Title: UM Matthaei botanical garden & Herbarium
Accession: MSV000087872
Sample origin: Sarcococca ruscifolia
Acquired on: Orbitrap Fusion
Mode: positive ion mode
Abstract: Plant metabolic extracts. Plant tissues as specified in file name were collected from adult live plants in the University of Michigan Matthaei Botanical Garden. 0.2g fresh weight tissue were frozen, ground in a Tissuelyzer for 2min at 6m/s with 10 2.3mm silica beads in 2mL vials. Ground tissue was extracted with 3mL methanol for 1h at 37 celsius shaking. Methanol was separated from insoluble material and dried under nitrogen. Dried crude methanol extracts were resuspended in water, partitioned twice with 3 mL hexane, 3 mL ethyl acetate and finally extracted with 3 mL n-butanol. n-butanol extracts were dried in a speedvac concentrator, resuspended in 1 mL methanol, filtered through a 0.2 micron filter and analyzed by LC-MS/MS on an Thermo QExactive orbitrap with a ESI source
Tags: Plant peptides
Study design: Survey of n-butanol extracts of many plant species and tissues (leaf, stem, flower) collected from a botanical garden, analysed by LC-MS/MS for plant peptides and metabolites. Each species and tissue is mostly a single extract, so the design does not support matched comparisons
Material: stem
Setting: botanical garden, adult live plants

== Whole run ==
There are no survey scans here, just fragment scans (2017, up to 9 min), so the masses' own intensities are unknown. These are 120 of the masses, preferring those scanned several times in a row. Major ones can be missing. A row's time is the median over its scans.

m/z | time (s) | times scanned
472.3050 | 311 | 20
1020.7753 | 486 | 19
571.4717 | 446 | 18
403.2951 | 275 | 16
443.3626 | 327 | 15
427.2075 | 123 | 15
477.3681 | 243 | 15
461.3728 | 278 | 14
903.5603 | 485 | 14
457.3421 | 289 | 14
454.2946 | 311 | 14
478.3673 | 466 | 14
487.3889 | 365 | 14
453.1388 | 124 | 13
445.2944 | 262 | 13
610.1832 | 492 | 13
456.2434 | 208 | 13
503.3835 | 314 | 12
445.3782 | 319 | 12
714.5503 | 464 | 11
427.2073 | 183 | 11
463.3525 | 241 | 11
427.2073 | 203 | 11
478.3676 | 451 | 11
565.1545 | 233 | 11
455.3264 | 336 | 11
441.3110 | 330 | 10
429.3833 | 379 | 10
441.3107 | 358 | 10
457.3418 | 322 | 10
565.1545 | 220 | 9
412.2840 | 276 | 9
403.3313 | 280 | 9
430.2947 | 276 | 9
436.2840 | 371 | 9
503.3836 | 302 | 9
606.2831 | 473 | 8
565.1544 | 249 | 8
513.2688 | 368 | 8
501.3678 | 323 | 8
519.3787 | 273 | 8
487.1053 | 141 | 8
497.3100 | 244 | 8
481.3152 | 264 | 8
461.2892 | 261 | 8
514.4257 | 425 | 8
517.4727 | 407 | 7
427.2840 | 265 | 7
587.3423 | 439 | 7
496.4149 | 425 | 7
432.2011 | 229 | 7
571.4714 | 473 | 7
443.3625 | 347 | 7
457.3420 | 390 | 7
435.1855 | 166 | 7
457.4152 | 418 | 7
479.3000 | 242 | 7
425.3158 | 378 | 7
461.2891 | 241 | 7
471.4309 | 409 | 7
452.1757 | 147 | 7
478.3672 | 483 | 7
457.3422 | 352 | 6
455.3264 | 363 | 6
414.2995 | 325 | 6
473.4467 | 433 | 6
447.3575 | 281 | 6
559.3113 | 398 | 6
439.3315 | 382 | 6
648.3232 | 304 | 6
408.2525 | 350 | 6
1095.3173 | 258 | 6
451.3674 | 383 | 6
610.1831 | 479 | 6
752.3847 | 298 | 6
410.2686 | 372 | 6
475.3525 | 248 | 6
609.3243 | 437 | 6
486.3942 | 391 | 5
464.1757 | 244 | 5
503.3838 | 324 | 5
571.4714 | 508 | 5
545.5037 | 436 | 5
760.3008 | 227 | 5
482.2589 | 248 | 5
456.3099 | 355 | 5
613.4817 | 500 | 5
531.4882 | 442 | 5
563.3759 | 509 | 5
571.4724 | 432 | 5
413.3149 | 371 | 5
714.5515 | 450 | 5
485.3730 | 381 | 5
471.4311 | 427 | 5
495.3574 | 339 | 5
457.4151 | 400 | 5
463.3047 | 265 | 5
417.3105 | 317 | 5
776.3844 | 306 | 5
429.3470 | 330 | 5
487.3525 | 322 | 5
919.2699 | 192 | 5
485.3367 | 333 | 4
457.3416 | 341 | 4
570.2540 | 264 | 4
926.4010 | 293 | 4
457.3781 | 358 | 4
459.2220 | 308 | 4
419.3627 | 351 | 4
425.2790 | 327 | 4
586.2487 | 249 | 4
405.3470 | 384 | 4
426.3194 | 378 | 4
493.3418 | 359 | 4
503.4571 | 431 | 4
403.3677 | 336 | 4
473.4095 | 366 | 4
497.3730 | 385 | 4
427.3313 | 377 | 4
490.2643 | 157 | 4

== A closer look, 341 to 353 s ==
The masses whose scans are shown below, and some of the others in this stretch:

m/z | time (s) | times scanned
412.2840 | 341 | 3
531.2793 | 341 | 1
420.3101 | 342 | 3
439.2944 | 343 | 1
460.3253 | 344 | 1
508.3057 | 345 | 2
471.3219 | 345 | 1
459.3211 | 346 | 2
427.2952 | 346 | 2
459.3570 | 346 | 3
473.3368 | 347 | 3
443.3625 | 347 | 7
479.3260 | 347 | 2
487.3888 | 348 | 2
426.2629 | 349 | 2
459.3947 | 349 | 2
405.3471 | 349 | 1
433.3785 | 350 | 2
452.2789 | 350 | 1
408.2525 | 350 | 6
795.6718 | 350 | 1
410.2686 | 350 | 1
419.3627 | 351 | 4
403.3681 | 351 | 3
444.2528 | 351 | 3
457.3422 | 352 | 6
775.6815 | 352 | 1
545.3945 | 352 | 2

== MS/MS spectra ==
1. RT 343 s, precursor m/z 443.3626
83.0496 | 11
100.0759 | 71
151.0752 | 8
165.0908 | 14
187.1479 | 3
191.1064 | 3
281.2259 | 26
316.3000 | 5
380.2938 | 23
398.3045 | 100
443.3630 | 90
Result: Ion C28H47N2O2+, likely [M+H]+ of C28H46N2O2; structure open. Class: Steroids and steroid derivatives.
Peaks:
83.0496 = C5H7O+
100.0759 = C5H10NO+
151.0752 = C9H11O2+
165.0908 = C10H13O2+
281.2259 = C21H29+
316.3000 = C22H38N+
380.2938 = C26H38NO+
398.3045 = C26H40NO2+
443.3630 = C28H47N2O2+ precursor
Ranked candidates for C28H46N2O2 [M+H]+:
5% CC(C)=CC(=O)NC1CCC2(C)C(CCC3C2CCC2(C)C3CCC2C(C)N(C)C)C1=O (in silico)
4% CC(C)=CC(=O)NC1CCC2(C)C(=CCC3C2CCC2(C)C3CC(O)C2C(C)N(C)C)C1
3% CC(C)=CC(=O)NC1CC2CCC3C4=CCC(C(C)N(C)C)C4(C)CCC3C2(C)CC1O (in silico)
88% something else

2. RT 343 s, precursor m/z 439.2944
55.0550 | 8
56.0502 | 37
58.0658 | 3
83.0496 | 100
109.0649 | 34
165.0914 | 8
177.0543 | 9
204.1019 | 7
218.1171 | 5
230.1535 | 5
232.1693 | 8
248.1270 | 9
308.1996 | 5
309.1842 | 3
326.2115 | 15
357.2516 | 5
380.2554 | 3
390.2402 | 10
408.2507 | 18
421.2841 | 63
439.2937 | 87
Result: Best ion formula, uncertain: C27H39N2O3+.
Peaks:
55.0550 = C4H7+
56.0502 = C3H6N+
83.0496 = C5H7O+
109.0649 = C7H9O+
165.0914 = C10H13O2+
177.0543 = C10H9O3+
204.1019 = C12H14NO2+
218.1171 = C13H16NO2+
230.1535 = C15H20NO+
232.1693 = C15H22NO+
248.1270 = C14H18NO3+
326.2115 = C21H28NO2+
421.2841 = C27H37N2O2+
439.2937 = C27H39N2O3+ precursor

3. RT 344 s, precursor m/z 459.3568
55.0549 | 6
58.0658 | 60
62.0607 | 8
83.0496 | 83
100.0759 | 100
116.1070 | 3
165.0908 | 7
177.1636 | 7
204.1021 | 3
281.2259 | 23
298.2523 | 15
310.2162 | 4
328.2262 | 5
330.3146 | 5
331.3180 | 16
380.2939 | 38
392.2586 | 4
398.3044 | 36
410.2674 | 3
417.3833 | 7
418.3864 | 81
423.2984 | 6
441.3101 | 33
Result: The ion is C28H47N2O3+.
Peaks:
55.0549 = C4H7+
58.0658 = C3H8N+
62.0607 = C2H8NO+
83.0496 = C5H7O+
100.0759 = C5H10NO+
165.0908 = C10H13O2+
177.1636 = C13H21+
281.2259 = C21H29+
298.2523 = C21H32N+
328.2262 = C21H30NO2+
330.3146 = C23H40N+
380.2939 = C26H38NO+
398.3044 = C26H40NO2+

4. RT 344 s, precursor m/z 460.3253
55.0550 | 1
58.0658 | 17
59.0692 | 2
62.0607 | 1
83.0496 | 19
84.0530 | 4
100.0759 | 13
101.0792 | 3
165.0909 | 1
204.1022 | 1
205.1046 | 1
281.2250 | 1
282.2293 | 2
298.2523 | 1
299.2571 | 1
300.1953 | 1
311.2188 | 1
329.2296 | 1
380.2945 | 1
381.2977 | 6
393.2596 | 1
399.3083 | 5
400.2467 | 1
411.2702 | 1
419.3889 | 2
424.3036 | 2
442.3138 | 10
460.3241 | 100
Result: Best ion formula, uncertain: C27H43N2O4+. What was isolated is the M+1 isotope of that ion.

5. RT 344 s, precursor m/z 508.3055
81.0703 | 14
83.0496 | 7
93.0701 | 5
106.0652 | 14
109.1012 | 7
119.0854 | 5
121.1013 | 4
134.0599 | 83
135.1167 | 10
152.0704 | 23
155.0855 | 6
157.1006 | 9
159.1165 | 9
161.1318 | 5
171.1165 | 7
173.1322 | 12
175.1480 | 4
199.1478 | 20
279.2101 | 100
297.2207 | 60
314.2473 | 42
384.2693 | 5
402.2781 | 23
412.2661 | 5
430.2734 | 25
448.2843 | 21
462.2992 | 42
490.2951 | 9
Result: The ion is C31H42NO5+.
Peaks:
81.0703 = C6H9+
83.0496 = C5H7O+
93.0701 = C7H9+
106.0652 = C7H8N+
109.1012 = C8H13+
119.0854 = C9H11+
121.1013 = C9H13+
134.0599 = C8H8NO+
135.1167 = C10H15+
152.0704 = C8H10NO2+
155.0855 = C12H11+
157.1006 = C12H13+
159.1165 = C12H15+
161.1318 = C12H17+
171.1165 = C13H15+
173.1322 = C13H17+
175.1480 = C13H19+
199.1478 = C15H19+
279.2101 = C21H27+
297.2207 = C21H29O+
314.2473 = C21H32NO+
384.2693 = C28H34N+
402.2781 = C28H36NO+
430.2734 = C29H36NO2+
448.2843 = C29H38NO3+
462.2992 = C30H40NO3+
490.2951 = C31H40NO4+

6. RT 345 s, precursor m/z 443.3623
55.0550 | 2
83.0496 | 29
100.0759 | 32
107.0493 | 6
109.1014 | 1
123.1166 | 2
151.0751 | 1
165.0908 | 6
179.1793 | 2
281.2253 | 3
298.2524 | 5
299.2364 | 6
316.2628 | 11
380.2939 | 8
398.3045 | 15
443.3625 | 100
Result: Ion C28H47N2O2+, likely [M+H]+ of C28H46N2O2; structure open. Class: Steroids and steroid derivatives.
Peaks:
55.0550 = C4H7+
83.0496 = C5H7O+
100.0759 = C5H10NO+
107.0493 = C7H7O+
109.1014 = C8H13+
123.1166 = C9H15+
165.0908 = C10H13O2+
179.1793 = C13H23+
281.2253 = C21H29+
298.2524 = C21H32N+
299.2364 = C21H31O+
316.2628 = C21H34NO+
380.2939 = C26H38NO+
398.3045 = C26H40NO2+
443.3625 = C28H47N2O2+ precursor
Ranked candidates for C28H46N2O2 [M+H]+:
5% CC(C)=CC(=O)NC1CCC2(C)C(CCC3C2CCC2(C)C3CCC2C(C)N(C)C)C1=O (in silico)
4% CC(C)=CC(=O)NC1CCC2(C)C(=CCC3C2CCC2(C)C3CC(O)C2C(C)N(C)C)C1
3% CC(C)=CC(=O)NC1CC2CCC3C4=CCC(C(C)N(C)C)C4(C)CCC3C2(C)CC1O (in silico)
88% something else

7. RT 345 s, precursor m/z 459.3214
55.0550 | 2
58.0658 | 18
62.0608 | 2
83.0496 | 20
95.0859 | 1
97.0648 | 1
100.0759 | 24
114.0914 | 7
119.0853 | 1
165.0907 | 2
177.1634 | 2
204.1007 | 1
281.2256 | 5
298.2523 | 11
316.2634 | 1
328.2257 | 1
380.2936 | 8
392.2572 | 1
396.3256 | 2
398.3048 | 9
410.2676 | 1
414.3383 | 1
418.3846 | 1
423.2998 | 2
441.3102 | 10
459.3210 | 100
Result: Best ion formula, uncertain: C27H43N2O4+.
Peaks:
55.0550 = C4H7+
58.0658 = C3H8N+
62.0608 = C2H8NO+
83.0496 = C5H7O+
97.0648 = C6H9O+
100.0759 = C5H10NO+
114.0914 = C6H12NO+
165.0907 = C10H13O2+
177.1634 = C13H21+
281.2256 = C21H29+
298.2523 = C21H32N+
380.2936 = C26H38NO+
392.2572 = C26H34NO2+
398.3048 = C26H40NO2+
410.2676 = C26H36NO3+
423.2998 = C27H39N2O2+
441.3102 = C27H41N2O3+
459.3210 = C27H43N2O4+ precursor

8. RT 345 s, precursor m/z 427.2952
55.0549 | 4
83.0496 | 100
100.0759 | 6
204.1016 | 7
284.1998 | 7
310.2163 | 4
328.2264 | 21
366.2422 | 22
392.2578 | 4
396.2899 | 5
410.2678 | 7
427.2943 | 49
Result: The ion is C26H39N2O3+. Class: Steroids and steroid derivatives.
Peaks:
83.0496 = C5H7O+
100.0759 = C5H10NO+
204.1016 = C12H14NO2+
284.1998 = C19H26NO+
328.2264 = C21H30NO2+
366.2422 = C24H32NO2+
410.2678 = C26H36NO3+
427.2943 = C26H39N2O3+ precursor

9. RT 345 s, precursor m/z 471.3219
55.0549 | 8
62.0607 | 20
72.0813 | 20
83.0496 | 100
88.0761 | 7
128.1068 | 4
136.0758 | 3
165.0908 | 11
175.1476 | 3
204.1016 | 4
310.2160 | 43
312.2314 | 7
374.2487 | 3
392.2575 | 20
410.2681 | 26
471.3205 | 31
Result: Best ion formula, uncertain: C28H43N2O4+. Another ion of the same compound would help confirm this.
Peaks:
55.0549 = C4H7+
62.0607 = C2H8NO+
72.0813 = C4H10N+
83.0496 = C5H7O+
88.0761 = C4H10NO+
165.0908 = C10H13O2+
310.2160 = C21H28NO+
312.2314 = C21H30NO+
392.2575 = C26H34NO2+
410.2681 = C26H36NO3+
471.3205 = C28H43N2O4+ precursor

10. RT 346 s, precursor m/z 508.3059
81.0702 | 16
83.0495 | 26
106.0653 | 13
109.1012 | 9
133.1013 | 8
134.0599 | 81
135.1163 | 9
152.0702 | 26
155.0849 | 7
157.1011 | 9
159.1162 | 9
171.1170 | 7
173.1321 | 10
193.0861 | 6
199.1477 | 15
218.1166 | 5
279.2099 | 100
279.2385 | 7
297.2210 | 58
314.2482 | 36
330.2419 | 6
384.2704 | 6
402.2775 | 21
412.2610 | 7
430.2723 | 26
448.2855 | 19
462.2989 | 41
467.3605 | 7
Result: The ion is C31H42NO5+.
Peaks:
81.0702 = C6H9+
83.0495 = C5H7O+
106.0653 = C7H8N+
109.1012 = C8H13+
133.1013 = C10H13+
134.0599 = C8H8NO+
135.1163 = C10H15+
152.0702 = C8H10NO2+
155.0849 = C12H11+
157.1011 = C12H13+
159.1162 = C12H15+
171.1170 = C13H15+
173.1321 = C13H17+
193.0861 = C11H13O3+
199.1477 = C15H19+
218.1166 = C13H16NO2+
279.2099 = C21H27+
297.2210 = C21H29O+
314.2482 = C21H32NO+
330.2419 = C21H32NO2+
430.2723 = C26H38O5+•
448.2855 = C29H38NO3+
462.2989 = C30H40NO3+

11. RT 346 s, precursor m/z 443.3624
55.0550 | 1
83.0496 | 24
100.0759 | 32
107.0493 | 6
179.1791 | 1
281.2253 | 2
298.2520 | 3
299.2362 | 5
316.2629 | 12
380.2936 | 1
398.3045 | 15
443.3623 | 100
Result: Ion C28H47N2O2+, likely [M+H]+ of C28H46N2O2; structure open. Class: Steroids and steroid derivatives.
Peaks:
83.0496 = C5H7O+
100.0759 = C5H10NO+
107.0493 = C7H7O+
281.2253 = C21H29+
298.2520 = C21H32N+
299.2362 = C21H31O+
316.2629 = C21H34NO+
380.2936 = C26H38NO+
398.3045 = C26H40NO2+
443.3623 = C28H47N2O2+ precursor
Ranked candidates for C28H46N2O2 [M+H]+:
5% CC(C)=CC(=O)NC1CCC2(C)C(CCC3C2CCC2(C)C3CCC2C(C)N(C)C)C1=O (in silico)
4% CC(C)=CC(=O)NC1CCC2(C)C(=CCC3C2CCC2(C)C3CC(O)C2C(C)N(C)C)C1
3% CC(C)=CC(=O)NC1CC2CCC3C4=CCC(C(C)N(C)C)C4(C)CCC3C2(C)CC1O (in silico)
88% something else

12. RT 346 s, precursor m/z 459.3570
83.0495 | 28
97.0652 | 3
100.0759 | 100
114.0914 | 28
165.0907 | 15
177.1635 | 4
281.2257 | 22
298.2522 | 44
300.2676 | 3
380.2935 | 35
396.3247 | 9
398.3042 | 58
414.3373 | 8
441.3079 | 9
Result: The ion is C28H47N2O3+. Class: Steroids and steroid derivatives.
Peaks:
83.0495 = C5H7O+
100.0759 = C5H10NO+
114.0914 = C6H12NO+
165.0907 = C10H13O2+
177.1635 = C13H21+
281.2257 = C21H29+
298.2522 = C21H32N+
380.2935 = C26H38NO+
398.3042 = C26H40NO2+
414.3373 = C27H44NO2+

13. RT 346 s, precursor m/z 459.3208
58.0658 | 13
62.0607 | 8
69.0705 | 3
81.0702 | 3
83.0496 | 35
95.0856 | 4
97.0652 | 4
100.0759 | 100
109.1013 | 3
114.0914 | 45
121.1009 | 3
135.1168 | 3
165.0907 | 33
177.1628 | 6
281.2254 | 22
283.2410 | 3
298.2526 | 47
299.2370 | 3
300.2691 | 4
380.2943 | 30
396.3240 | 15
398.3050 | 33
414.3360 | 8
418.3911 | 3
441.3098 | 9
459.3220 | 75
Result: Best ion formula, uncertain: C27H43N2O4+.
Peaks:
58.0658 = C3H8N+
62.0607 = C2H8NO+
83.0496 = C5H7O+
97.0652 = C6H9O+
100.0759 = C5H10NO+
114.0914 = C6H12NO+
165.0907 = C10H13O2+
177.1628 = C13H21+
281.2254 = C21H29+
298.2526 = C21H32N+
300.2691 = C21H34N+
380.2943 = C26H38NO+
398.3050 = C26H40NO2+
441.3098 = C27H41N2O3+
459.3220 = C27H43N2O4+ precursor

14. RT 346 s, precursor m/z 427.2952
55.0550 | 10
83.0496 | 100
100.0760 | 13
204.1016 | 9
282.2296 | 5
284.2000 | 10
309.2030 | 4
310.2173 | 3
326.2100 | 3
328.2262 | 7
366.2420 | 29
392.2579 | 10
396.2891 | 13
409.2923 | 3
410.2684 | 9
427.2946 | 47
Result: The ion is C26H39N2O3+. Class: Steroids and steroid derivatives.
Peaks:
55.0550 = C4H7+
83.0496 = C5H7O+
100.0760 = C5H10NO+
204.1016 = C12H14NO2+
284.2000 = C19H26NO+
328.2262 = C21H30NO2+
366.2420 = C24H32NO2+
392.2579 = C26H34NO2+
410.2684 = C26H36NO3+
427.2946 = C26H39N2O3+ precursor

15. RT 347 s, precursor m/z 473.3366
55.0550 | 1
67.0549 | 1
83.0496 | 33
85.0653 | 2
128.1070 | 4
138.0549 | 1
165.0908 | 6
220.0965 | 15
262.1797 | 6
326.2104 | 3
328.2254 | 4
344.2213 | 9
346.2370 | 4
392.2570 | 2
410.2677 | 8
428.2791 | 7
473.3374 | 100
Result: The ion is C28H45N2O4+. Class: Steroids and steroid derivatives.
Peaks:
83.0496 = C5H7O+
85.0653 = C5H9O+
128.1070 = C7H14NO+
165.0908 = C10H13O2+
220.0965 = C12H14NO3+
262.1797 = C16H24NO2+
326.2104 = C21H28NO2+
344.2213 = C21H30NO3+
346.2370 = C21H32NO3+
410.2677 = C26H36NO3+
428.2791 = C26H38NO4+
473.3374 = C28H45N2O4+ precursor

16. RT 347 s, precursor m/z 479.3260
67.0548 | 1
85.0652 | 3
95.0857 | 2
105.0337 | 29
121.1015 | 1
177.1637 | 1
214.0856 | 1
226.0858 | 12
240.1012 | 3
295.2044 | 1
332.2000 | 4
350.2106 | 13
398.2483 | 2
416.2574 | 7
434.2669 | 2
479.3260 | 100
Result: Ion C30H43N2O3+, likely [M+H]+ of C30H42N2O3; structure open. Class: Steroids and steroid derivatives.
Peaks:
67.0548 = C5H7+
85.0652 = C5H9O+
95.0857 = C7H11+
105.0337 = C7H5O+
177.1637 = C13H21+
214.0856 = C13H12NO2+
226.0858 = C14H12NO2+
240.1012 = C15H14NO2+
332.2000 = C23H26NO+
350.2106 = C23H28NO2+
398.2483 = C28H32NO+
416.2574 = C28H34NO2+
479.3260 = C30H43N2O3+ precursor

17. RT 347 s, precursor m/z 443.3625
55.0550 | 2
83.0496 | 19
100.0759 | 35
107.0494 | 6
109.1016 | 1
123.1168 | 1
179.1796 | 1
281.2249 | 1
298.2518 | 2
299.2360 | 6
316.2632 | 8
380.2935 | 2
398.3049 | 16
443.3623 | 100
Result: Ion C28H47N2O2+, likely [M+H]+ of C28H46N2O2; structure open. Class: Steroids and steroid derivatives.
Peaks:
55.0550 = C4H7+
83.0496 = C5H7O+
100.0759 = C5H10NO+
107.0494 = C7H7O+
109.1016 = C8H13+
298.2518 = C21H32N+
299.2360 = C21H31O+
316.2632 = C21H34NO+
380.2935 = C26H38NO+
398.3049 = C26H40NO2+
443.3623 = C28H47N2O2+ precursor
Ranked candidates for C28H46N2O2 [M+H]+:
5% CC(C)=CC(=O)NC1CCC2(C)C(CCC3C2CCC2(C)C3CCC2C(C)N(C)C)C1=O (in silico)
4% CC(C)=CC(=O)NC1CCC2(C)C(=CCC3C2CCC2(C)C3CC(O)C2C(C)N(C)C)C1
3% CC(C)=CC(=O)NC1CC2CCC3C4=CCC(C(C)N(C)C)C4(C)CCC3C2(C)CC1O (in silico)
88% something else

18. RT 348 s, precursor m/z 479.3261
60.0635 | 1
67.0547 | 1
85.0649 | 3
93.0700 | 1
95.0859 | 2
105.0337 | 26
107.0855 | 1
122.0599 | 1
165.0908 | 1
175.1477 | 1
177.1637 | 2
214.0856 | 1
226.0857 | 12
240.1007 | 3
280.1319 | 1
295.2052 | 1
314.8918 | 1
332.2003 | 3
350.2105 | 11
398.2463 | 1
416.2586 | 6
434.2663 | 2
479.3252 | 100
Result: Ion C30H43N2O3+, likely [M+H]+ of C30H42N2O3; structure open. Class: Steroids and steroid derivatives.
Peaks:
67.0547 = C5H7+
85.0649 = C5H9O+
95.0859 = C7H11+
105.0337 = C7H5O+
122.0599 = C7H8NO+
165.0908 = C10H13O2+
177.1637 = C13H21+
214.0856 = C13H12NO2+
226.0857 = C14H12NO2+
295.2052 = C21H27O+
332.2003 = C23H26NO+
350.2105 = C23H28NO2+
416.2586 = C28H34NO2+
479.3252 = C30H43N2O3+ precursor

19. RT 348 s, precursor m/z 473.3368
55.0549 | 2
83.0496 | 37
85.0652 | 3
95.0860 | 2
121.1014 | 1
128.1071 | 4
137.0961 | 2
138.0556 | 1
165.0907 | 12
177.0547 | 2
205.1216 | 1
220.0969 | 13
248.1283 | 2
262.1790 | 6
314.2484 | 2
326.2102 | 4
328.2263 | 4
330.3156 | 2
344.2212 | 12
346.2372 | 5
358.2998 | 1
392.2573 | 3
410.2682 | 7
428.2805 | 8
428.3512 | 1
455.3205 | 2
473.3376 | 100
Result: The ion is C28H45N2O4+. Class: Steroids and steroid derivatives.
Peaks:
55.0549 = C4H7+
83.0496 = C5H7O+
85.0652 = C5H9O+
95.0860 = C7H11+
128.1071 = C7H14NO+
137.0961 = C9H13O+
165.0907 = C10H13O2+
177.0547 = C10H9O3+
205.1216 = C13H17O2+
220.0969 = C12H14NO3+
248.1283 = C14H18NO3+
262.1790 = C16H24NO2+
314.2484 = C21H32NO+
328.2263 = C21H30NO2+
330.3156 = C23H40N+
344.2212 = C21H30NO3+
346.2372 = C21H32NO3+
392.2573 = C26H34NO2+
410.2682 = C26H36NO3+
428.2805 = C26H38NO4+
473.3376 = C28H45N2O4+ precursor

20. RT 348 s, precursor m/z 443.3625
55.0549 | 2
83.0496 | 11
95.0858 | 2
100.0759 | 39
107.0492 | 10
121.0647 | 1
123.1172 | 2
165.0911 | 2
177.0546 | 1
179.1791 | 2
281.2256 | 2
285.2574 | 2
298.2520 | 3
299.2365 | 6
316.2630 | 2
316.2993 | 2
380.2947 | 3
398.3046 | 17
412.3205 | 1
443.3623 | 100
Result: Ion C28H47N2O2+, likely [M+H]+ of C28H46N2O2; structure open. Class: Steroids and steroid derivatives.
Peaks:
55.0549 = C4H7+
83.0496 = C5H7O+
95.0858 = C7H11+
100.0759 = C5H10NO+
107.0492 = C7H7O+
123.1172 = C9H15+
165.0911 = C10H13O2+
179.1791 = C13H23+
281.2256 = C21H29+
285.2574 = C21H33+
298.2520 = C21H32N+
299.2365 = C21H31O+
316.2630 = C21H34NO+
316.2993 = C22H38N+
380.2947 = C26H38NO+
398.3046 = C26H40NO2+
443.3623 = C28H47N2O2+ precursor
Ranked candidates for C28H46N2O2 [M+H]+:
5% CC(C)=CC(=O)NC1CCC2(C)C(CCC3C2CCC2(C)C3CCC2C(C)N(C)C)C1=O (in silico)
4% CC(C)=CC(=O)NC1CCC2(C)C(=CCC3C2CCC2(C)C3CC(O)C2C(C)N(C)C)C1
3% CC(C)=CC(=O)NC1CC2CCC3C4=CCC(C(C)N(C)C)C4(C)CCC3C2(C)CC1O (in silico)
88% something else

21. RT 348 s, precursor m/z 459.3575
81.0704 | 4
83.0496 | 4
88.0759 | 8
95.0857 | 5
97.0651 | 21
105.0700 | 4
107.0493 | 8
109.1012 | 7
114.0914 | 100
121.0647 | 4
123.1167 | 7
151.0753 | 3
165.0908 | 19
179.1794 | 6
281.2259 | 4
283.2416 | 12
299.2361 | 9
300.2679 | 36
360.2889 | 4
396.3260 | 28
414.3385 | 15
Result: Ion C28H47N2O3+, likely [M+H]+ of C28H46N2O3; structure open.
Peaks:
88.0759 = C4H10NO+
95.0857 = C7H11+
97.0651 = C6H9O+
107.0493 = C7H7O+
109.1012 = C8H13+
114.0914 = C6H12NO+
121.0647 = C8H9O+
123.1167 = C9H15+
165.0908 = C10H13O2+
179.1794 = C13H23+
281.2259 = C21H29+
283.2416 = C21H31+
299.2361 = C21H31O+
300.2679 = C21H34N+
396.3260 = C27H42NO+

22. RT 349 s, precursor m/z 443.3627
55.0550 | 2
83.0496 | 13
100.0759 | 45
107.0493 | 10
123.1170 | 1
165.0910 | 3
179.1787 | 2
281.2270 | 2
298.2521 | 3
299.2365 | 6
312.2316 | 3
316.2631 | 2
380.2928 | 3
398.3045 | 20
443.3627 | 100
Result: Ion C28H47N2O2+, likely [M+H]+ of C28H46N2O2; structure open. Class: Steroids and steroid derivatives.
Peaks:
55.0550 = C4H7+
83.0496 = C5H7O+
100.0759 = C5H10NO+
107.0493 = C7H7O+
165.0910 = C10H13O2+
179.1787 = C13H23+
281.2270 = C21H29+
298.2521 = C21H32N+
299.2365 = C21H31O+
312.2316 = C21H30NO+
398.3045 = C26H40NO2+
443.3627 = C28H47N2O2+ precursor
Ranked candidates for C28H46N2O2 [M+H]+:
5% CC(C)=CC(=O)NC1CCC2(C)C(CCC3C2CCC2(C)C3CCC2C(C)N(C)C)C1=O (in silico)
4% CC(C)=CC(=O)NC1CCC2(C)C(=CCC3C2CCC2(C)C3CC(O)C2C(C)N(C)C)C1
3% CC(C)=CC(=O)NC1CC2CCC3C4=CCC(C(C)N(C)C)C4(C)CCC3C2(C)CC1O (in silico)
88% something else

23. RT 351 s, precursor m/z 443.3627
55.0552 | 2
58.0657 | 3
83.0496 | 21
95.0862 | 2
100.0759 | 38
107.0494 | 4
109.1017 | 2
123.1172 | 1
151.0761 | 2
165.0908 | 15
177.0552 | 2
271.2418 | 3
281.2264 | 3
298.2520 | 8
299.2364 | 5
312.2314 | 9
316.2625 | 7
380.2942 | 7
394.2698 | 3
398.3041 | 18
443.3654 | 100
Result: Ion C28H47N2O2+, likely [M+H]+ of C28H46N2O2; structure open. Class: Steroids and steroid derivatives.
Peaks:
55.0552 = C4H7+
58.0657 = C3H8N+
83.0496 = C5H7O+
95.0862 = C7H11+
100.0759 = C5H10NO+
107.0494 = C7H7O+
109.1017 = C8H13+
151.0761 = C9H11O2+
165.0908 = C10H13O2+
271.2418 = C20H31+
281.2264 = C21H29+
298.2520 = C21H32N+
299.2364 = C21H31O+
312.2314 = C21H30NO+
316.2625 = C21H34NO+
380.2942 = C26H38NO+
398.3041 = C26H40NO2+
443.3654 = C28H47N2O2+ precursor
Ranked candidates for C28H46N2O2 [M+H]+:
5% CC(C)=CC(=O)NC1CCC2(C)C(CCC3C2CCC2(C)C3CCC2C(C)N(C)C)C1=O (in silico)
4% CC(C)=CC(=O)NC1CCC2(C)C(=CCC3C2CCC2(C)C3CC(O)C2C(C)N(C)C)C1
3% CC(C)=CC(=O)NC1CC2CCC3C4=CCC(C(C)N(C)C)C4(C)CCC3C2(C)CC1O (in silico)
88% something else

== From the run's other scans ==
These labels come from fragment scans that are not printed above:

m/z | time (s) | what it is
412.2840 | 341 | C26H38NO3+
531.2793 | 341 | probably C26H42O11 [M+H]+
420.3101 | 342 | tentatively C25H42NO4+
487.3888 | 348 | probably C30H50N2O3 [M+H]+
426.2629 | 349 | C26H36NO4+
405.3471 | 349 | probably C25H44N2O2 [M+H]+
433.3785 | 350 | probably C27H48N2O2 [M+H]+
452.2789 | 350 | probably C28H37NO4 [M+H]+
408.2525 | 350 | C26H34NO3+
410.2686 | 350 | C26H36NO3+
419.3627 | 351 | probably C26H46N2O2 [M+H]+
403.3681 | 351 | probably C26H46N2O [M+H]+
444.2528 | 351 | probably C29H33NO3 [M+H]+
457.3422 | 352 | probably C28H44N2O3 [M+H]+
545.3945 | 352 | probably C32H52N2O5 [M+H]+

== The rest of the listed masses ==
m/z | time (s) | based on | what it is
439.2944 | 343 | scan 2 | tentatively C27H39N2O3+
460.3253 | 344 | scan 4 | perhaps an isotope peak of C27H43N2O4+
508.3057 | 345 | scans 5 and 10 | C31H42NO5+
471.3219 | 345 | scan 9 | tentatively C28H43N2O4+
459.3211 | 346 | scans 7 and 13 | tentatively C27H43N2O4+
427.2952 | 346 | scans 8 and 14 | C26H39N2O3+
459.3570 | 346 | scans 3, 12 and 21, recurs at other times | probably C28H46N2O3 [M+H]+ (perhaps background, or a peak's tail)
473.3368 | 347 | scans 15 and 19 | C28H45N2O4+
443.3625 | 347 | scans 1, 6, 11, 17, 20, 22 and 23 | probably C28H46N2O2 [M+H]+
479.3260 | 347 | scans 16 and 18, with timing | probably C30H42N2O3 [M+H]+, though it may just be [M+Na]+ of the molecule that gives 457.3422 (C28H44N2O3)
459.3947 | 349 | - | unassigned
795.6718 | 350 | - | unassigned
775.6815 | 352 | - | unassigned